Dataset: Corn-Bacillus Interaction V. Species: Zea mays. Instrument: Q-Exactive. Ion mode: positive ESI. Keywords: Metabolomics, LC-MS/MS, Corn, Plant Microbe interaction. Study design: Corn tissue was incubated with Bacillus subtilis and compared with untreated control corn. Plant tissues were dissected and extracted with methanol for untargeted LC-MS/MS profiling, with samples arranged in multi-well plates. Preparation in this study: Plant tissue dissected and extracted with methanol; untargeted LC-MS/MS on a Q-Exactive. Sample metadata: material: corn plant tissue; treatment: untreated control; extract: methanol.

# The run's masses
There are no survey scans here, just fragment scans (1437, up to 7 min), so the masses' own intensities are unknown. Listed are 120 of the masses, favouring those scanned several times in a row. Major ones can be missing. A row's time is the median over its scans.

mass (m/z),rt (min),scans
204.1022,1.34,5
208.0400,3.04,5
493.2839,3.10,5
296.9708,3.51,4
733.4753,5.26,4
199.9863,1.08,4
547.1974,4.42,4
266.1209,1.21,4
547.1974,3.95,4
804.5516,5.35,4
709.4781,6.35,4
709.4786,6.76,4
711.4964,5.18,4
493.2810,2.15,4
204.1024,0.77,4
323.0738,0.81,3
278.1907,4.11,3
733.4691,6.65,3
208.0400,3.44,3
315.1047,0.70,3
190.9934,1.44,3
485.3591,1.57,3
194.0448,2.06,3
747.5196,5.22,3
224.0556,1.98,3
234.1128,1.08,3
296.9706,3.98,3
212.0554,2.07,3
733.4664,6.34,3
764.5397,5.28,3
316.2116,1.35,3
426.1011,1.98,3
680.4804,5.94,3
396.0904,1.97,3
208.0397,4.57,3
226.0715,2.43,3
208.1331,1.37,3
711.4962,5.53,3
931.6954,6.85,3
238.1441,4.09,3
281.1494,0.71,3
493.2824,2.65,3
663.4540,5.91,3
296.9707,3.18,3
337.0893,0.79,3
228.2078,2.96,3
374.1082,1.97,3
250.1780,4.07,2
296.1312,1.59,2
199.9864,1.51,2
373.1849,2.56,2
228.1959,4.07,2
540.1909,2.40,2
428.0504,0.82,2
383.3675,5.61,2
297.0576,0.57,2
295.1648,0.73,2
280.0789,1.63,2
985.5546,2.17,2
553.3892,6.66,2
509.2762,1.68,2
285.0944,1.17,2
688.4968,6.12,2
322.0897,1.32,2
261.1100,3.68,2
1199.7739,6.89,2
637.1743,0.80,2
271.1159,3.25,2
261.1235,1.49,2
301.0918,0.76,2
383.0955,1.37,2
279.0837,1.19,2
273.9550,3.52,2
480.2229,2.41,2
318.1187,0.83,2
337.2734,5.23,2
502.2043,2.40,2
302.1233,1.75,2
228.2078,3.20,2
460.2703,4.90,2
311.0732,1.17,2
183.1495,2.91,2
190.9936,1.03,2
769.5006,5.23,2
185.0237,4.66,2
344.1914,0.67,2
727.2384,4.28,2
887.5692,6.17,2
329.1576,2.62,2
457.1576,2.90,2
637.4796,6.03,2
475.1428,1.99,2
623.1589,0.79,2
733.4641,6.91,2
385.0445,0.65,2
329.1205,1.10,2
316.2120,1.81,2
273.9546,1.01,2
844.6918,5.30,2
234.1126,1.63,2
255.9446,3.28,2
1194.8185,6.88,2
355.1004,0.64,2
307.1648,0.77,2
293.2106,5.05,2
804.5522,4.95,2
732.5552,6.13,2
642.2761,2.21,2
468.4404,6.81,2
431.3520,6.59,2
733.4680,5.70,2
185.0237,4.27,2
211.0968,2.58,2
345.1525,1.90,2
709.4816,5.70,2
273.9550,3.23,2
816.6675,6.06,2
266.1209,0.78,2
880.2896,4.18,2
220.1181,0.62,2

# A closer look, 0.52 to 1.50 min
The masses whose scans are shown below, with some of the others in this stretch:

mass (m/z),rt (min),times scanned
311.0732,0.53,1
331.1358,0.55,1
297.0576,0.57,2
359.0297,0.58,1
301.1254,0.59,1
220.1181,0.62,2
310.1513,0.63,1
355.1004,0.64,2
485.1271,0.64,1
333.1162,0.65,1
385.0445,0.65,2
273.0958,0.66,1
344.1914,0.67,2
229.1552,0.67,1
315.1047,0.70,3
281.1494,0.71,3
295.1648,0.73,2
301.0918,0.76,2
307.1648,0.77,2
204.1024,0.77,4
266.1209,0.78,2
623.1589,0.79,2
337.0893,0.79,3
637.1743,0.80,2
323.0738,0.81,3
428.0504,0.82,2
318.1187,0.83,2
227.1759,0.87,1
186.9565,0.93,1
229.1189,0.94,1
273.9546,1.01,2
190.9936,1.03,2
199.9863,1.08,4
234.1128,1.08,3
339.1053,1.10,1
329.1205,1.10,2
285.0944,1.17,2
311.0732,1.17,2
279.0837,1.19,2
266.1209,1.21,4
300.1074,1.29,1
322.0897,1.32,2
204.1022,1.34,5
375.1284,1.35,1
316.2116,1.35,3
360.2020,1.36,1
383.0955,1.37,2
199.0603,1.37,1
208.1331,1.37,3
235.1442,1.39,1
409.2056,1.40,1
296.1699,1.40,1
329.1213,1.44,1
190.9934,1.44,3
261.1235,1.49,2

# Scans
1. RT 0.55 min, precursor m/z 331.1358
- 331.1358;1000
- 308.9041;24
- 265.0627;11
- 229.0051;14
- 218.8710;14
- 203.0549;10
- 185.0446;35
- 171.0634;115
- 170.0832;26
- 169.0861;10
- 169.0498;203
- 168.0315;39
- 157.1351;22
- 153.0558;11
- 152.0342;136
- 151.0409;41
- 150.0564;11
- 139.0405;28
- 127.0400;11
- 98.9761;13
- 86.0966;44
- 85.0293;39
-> Small ions: 153.0558 C8H9O3+, 127.0400 C6H7O3+, 86.0966 C5H12N+, 85.0293 C4H5O2+. Commonly read as 86.0966 (leucine or isoleucine immonium), though other structures fit.

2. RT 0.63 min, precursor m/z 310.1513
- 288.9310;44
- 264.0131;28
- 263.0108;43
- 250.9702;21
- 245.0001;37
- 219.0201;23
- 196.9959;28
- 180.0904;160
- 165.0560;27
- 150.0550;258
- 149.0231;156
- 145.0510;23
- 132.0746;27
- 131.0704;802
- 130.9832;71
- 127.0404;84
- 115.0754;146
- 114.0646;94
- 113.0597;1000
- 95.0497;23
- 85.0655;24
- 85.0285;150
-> The ion is C12H24NO8+.

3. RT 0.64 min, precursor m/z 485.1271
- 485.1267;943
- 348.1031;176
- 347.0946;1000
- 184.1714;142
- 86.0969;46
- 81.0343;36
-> C19H26NaO13+; most likely C19H26O13 as [M+Na]+. No structure assigned. Another ion of the same compound would help confirm this.

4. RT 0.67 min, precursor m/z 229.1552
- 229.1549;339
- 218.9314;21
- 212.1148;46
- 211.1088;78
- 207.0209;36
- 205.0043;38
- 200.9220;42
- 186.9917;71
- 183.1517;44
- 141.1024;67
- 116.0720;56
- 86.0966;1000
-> C11H21N2O3+; most likely C11H20N2O3 as [M+H]+. No structure assigned. Class: Carboxylic acids and derivatives. This scan alone may not settle the call.
Ranked candidates for C11H20N2O3 [M+H]+: Leucylproline, CC(C)CC(N)C(=O)N1CCCC1C(=O)O 0.27; H-Ile-Pro-OH, CCC(C)C(N)C(=O)N1CCCC1C(=O)O 0.14; none of these 0.59

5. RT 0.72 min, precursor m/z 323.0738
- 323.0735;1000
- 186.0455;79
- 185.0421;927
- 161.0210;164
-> Peaks explained: 185.0421 C6H10NaO5+, 161.0210 C7H6NaO3+. C13H16NaO8+; most likely C13H16O8 as [M+Na]+. No structure assigned.
Ranked candidates for C13H16O8 [M+Na]+: 1-(4-Hydroxybenzoyl)glucose, O=C(OC1OC(CO)C(O)C(O)C1O)c1ccc(O)cc1 0.04; Benzoic acid + 1O, O-Hex, O=C(O)c1ccccc1OC1OC(CO)C(O)C(O)C1O 0.04; glucosyl salicylate, O=C(OC1OC(CO)C(O)C(O)C1O)c1ccccc1O 0.03; none of these 0.89

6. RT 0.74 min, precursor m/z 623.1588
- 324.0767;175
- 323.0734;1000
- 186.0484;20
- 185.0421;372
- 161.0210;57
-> Elutes with scan 5, and the two masses fit one molecule, C13H16O8, as [M+Na]+ there and [2M+Na]+ here. That would make the ion C26H32NaO16+.

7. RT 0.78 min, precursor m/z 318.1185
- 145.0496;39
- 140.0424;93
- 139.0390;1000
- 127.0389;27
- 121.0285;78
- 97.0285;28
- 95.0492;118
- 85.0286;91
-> Elutes with scan 5, and the two masses fit one molecule, C13H16O8, as [M+Na]+ there and [M+NH4]+ here. Peaks explained: 139.0390 C7H7O3+, 95.0492 C6H7O+. Tentatively Benzoic acid + 1O, O-Hex, O=C(O)c1ccc(OC2OC(CO)C(O)C(O)C2O)cc1 or a related isomer (C13H16O8, [M+NH4]+). Class: Organooxygen compounds.
Ranked candidates for C13H16O8 [M+NH4]+: Benzoic acid + 1O, O-Hex, O=C(O)c1ccc(OC2OC(CO)C(O)C(O)C2O)cc1 0.14; glucosyl salicylate, O=C(OC1OC(CO)C(O)C(O)C1O)c1ccccc1O 0.04; 1-(4-Hydroxybenzoyl)glucose, O=C(OC1OC(CO)C(O)C(O)C1O)c1ccc(O)cc1 0.04; none of these 0.78

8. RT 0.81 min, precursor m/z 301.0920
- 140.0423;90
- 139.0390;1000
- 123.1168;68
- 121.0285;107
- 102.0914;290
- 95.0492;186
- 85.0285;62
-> Appears at about the same time as scan 7, and the two masses fit one molecule, C13H16O8, as [M+NH4]+ there and [M+H]+ here. That would make the ion C13H17O8+.
Ranked candidates for C13H16O8 [M+H]+: Benzoic acid + 1O, O-Hex, O=C(O)c1ccc(OC2OC(CO)C(O)C(O)C2O)cc1 0.10; 1-(4-Hydroxybenzoyl)glucose, O=C(OC1OC(CO)C(O)C(O)C1O)c1ccc(O)cc1 0.09; none of these 0.81

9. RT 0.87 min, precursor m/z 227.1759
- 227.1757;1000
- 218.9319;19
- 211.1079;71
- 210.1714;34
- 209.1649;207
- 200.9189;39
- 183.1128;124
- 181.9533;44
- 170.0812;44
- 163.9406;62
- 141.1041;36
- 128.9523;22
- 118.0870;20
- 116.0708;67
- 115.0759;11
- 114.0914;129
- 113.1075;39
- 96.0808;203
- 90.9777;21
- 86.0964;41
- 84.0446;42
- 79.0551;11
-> Assigned product ions: 209.1649 C12H21N2O+, 183.1128 C9H15N2O2+, 114.0914 C6H12NO+, 96.0808 C6H10N+. The ion is C12H23N2O2+.

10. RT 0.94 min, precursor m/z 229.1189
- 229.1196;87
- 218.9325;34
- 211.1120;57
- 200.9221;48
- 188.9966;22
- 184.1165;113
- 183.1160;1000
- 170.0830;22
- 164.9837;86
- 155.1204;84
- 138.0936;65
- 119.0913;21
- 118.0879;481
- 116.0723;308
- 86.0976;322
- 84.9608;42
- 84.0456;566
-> The ion is C10H17N2O4+. This scan alone may not settle the call.

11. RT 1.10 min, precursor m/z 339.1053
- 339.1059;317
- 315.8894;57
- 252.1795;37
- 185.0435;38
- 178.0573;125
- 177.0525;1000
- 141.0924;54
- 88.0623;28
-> C14H20NaO8+; most likely C14H20O8 as [M+Na]+. No structure assigned.
Ranked candidates for C14H20O8 [M+Na]+: CC(C)=C1OC(C)=C(OC2OC(CO)C(O)C(O)C2O)C1=O 0.13; none of these 0.87

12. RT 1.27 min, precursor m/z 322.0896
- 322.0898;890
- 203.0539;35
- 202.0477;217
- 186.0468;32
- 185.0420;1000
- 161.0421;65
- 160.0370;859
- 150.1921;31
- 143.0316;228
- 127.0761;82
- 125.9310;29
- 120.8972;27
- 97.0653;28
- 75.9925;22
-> Peaks explained: 185.0420 C6H10NaO5+, 160.0370 C7H7NNaO2+, 143.0316 C4H8NaO4+. C13H17NNaO7+; most likely C13H17NO7 as [M+Na]+. No structure assigned.
Ranked candidates for C13H17NO7 [M+Na]+: anthraniloyl-O-glucose, Nc1ccccc1C(=O)OC1OC(CO)C(O)C(O)C1O 0.36; O=C(O)c1ccccc1NC1OC(CO)C(O)C(O)C1O 0.07; none of these 0.57

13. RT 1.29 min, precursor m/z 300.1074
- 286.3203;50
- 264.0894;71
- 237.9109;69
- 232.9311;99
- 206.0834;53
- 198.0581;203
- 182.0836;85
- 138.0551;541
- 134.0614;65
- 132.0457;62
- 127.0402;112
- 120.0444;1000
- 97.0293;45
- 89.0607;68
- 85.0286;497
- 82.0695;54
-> Elutes with scan 12, and together they fit one molecule, C13H17NO7, as [M+Na]+ there and [M+H]+ here. The ion is then C13H18NO7+.
Ranked candidates for C13H17NO7 [M+H]+: O=C(O)c1ccccc1NC1OC(CO)C(O)C(O)C1O 0.29; anthraniloyl-O-glucose, Nc1ccccc1C(=O)OC1OC(CO)C(O)C(O)C1O 0.04; none of these 0.67

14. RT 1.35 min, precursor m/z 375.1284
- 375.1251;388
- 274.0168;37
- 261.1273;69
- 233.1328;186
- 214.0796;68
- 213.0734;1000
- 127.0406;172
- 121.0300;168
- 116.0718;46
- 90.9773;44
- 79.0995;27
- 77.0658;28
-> Ion formula probably C14H24NaO10+. This scan alone may not settle the call.

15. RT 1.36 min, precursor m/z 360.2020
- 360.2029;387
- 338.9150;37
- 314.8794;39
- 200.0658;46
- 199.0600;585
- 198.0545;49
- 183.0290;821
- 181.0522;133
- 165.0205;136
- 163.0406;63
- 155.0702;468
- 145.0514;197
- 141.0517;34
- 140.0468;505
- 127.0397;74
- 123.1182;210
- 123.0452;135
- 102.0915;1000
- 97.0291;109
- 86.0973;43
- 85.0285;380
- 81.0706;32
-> Ion formula probably C17H30NO7+. This scan alone may not settle the call.

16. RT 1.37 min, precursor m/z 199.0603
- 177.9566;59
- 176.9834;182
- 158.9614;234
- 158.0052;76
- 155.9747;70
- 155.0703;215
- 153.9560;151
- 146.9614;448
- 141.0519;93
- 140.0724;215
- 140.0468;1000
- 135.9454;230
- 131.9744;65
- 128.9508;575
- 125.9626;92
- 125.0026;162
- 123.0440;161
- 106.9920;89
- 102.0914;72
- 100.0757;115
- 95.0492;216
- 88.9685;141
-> Mass differences fit CO2 to 155.0703. Peaks explained: 155.0703 C8H11O3+, 123.0440 C7H7O2+, 95.0492 C6H7O+. Tentatively Syringic acid, COc1cc(C(=O)O)cc(OC)c1O or a related isomer (C9H10O5, [M+H]+). Much of the strong signal is not assigned to this ion.

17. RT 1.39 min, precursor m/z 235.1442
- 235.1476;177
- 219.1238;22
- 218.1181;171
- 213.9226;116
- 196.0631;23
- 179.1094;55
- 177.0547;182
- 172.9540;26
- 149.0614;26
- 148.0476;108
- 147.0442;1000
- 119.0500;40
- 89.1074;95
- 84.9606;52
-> Mass differences fit NH3 to 218.1181. Fragments: 218.1181 C13H16NO2+, 147.0442 C9H7O2+, 89.1074 C4H13N2+. [M+H]+ of C13H18N2O2, probably Coumaroyl putrescin, NCCCCNC(=O)C=Cc1ccc(O)cc1. Class: Cinnamic acids and derivatives.
Ranked candidates for C13H18N2O2 [M+H]+: Coumaroyl putrescin, NCCCCNC(=O)C=Cc1ccc(O)cc1 0.76; none of these 0.24

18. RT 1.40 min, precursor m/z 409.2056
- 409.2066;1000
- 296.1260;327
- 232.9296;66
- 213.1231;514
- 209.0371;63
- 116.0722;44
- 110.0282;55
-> Ion formula probably C17H30N4NaO6+. This scan alone may not settle the call.

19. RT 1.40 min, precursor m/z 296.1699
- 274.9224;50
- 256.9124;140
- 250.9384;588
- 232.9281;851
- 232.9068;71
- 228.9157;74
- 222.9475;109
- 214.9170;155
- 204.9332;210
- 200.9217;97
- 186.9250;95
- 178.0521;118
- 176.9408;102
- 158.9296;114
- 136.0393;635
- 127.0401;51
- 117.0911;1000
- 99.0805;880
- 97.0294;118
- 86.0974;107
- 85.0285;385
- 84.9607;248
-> Fragment formulas: 127.0401 C6H7O3+, 117.0911 C6H13O2+, 99.0805 C6H11O+, 97.0294 C5H5O2+, 85.0285 C4H5O2+. Ion formula probably C12H26NO7+.

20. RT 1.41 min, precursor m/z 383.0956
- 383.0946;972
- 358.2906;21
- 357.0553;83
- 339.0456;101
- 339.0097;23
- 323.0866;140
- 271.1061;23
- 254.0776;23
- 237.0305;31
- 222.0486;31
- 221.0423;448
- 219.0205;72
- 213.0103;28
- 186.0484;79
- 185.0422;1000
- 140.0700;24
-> Mass differences fit C6H10O5 to 221.0423. Assigned ions: 221.0423 C9H10NaO5+, 185.0422 C6H10NaO5+. C15H20NaO10+; most likely C15H20O10 as [M+Na]+. No structure assigned.
Ranked candidates for C15H20O10 [M+Na]+: Benzoic acid + 1O, 2MeO, O-Hex, COc1cc(C(=O)OC2OC(CO)C(O)C(O)C2O)cc(OC)c1O 0.07; Glucosyringic acid, COc1cc(C(=O)O)cc(OC)c1OC1OC(CO)C(O)C(O)C1O 0.05; none of these 0.88

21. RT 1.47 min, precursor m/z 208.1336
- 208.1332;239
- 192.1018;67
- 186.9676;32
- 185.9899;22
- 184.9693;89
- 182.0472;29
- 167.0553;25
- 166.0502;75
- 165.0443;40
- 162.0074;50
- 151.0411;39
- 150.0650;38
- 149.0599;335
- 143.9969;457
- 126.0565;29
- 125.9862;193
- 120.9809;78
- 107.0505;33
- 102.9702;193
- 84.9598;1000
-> Mass differences fit C3H9N to 149.0599. Assigned product ions: 192.1018 C11H14NO2+, 149.0599 C9H9O2+. Ion formula probably C12H18NO2+. Much of the strong signal is not assigned to this ion.

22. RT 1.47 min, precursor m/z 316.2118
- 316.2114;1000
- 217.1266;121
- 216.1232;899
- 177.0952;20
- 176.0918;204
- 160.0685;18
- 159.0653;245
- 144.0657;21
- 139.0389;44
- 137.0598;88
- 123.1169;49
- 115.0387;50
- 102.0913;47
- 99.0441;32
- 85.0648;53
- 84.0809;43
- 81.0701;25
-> Fragment formulas: 216.1232 C10H18NO4+, 176.0918 C7H14NO4+, 159.0653 C7H11O4+, 137.0598 C8H9O2+, 115.0387 C5H7O3+, 85.0648 C5H9O+. [M+H]+ of C16H29NO5; best candidate, uncertain: COC(=O)CCC(=O)OCCN1C(C)(C)CC(O)CC1(C)C.
Ranked candidates for C16H29NO5 [M+H]+: COC(=O)CCC(=O)OCCN1C(C)(C)CC(O)CC1(C)C 0.65; C=C(CC(=O)OC)OOCCN1C(C)(C)CC(O)CC1(C)C 0.06; COC(=O)CCC(=O)OCCN1C(C)(C)CCC(O)C1(C)C 0.03; none of these 0.26

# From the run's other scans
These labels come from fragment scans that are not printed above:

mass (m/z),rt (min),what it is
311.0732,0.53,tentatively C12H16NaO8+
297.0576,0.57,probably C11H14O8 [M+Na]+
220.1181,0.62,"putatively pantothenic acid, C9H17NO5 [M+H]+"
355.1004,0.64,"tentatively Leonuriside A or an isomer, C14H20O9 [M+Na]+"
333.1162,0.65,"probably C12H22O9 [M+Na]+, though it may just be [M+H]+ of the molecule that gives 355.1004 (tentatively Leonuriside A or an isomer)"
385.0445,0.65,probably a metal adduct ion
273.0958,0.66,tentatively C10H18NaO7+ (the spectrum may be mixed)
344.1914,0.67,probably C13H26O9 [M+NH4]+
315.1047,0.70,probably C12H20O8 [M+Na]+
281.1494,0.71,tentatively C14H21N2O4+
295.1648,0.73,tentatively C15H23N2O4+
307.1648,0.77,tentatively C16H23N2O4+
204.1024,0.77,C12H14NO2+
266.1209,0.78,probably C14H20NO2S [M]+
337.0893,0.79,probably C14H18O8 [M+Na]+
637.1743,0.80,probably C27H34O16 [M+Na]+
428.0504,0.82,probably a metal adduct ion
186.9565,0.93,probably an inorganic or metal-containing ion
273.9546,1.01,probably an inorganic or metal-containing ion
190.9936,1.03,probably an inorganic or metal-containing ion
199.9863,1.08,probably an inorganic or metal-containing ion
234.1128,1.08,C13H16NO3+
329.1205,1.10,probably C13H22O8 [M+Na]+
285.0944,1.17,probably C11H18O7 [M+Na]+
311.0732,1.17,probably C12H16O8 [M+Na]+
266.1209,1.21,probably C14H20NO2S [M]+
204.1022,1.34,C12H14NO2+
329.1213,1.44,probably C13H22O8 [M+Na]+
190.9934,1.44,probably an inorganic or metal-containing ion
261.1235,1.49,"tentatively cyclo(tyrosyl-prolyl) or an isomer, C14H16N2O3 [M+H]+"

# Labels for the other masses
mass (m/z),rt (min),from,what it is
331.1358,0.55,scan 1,unknown
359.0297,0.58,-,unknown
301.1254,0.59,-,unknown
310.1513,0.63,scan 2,C12H24NO8+
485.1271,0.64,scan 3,probably C19H26O13 [M+Na]+
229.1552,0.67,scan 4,probably C11H20N2O3 [M+H]+
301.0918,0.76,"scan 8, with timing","probably [M+H]+ of the molecule that gives 318.1187 (tentatively Benzoic acid + 1O, O-Hex or an isomer)"
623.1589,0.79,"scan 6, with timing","probably [2M+Na]+ of the molecule that gives 318.1187 (tentatively Benzoic acid + 1O, O-Hex or an isomer)"
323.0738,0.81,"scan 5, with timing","probably [M+Na]+ of the molecule that gives 318.1187 (tentatively Benzoic acid + 1O, O-Hex or an isomer)"
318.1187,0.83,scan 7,"tentatively Benzoic acid + 1O, O-Hex or an isomer, C13H16O8 [M+NH4]+"
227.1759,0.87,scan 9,C12H23N2O2+
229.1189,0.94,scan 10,probably C10H17N2O4+
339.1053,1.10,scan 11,probably C14H20O8 [M+Na]+
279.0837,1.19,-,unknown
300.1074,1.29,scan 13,probably C13H17NO7 [M+H]+
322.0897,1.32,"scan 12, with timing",probably [M+Na]+ of the molecule that gives 300.1074 (C13H17NO7)
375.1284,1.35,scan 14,tentatively C14H24NaO10+
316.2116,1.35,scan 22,"tentatively COC(=O)CCC(=O)OCCN1C(C)(C)CC(O)CC1(C)C, C16H29NO5 [M+H]+, usually a lab contaminant"
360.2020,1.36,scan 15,tentatively C17H30NO7+
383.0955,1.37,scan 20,probably C15H20O10 [M+Na]+
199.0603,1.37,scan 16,"tentatively Syringic acid or an isomer, C9H10O5 [M+H]+ (the spectrum may be mixed)"
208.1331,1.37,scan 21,tentatively C12H18NO2+ (the spectrum may be mixed)
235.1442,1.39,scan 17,"likely Coumaroyl putrescin, C13H18N2O2 [M+H]+"
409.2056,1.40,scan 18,tentatively C17H30N4NaO6+
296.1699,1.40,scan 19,tentatively C12H26NO7+

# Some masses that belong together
- At 0.83 min, 4 masses probably come from one molecule, tentatively Benzoic acid + 1O, O-Hex or an isomer (C13H16O8): 318.1187 [M+NH4]+, 301.0918 [M+H]+, 323.0738 [M+Na]+ and 623.1589 [2M+Na]+.
- At 1.29 min, 2 masses probably come from one molecule, C13H17NO7: 300.1074 [M+H]+ and 322.0897 [M+Na]+.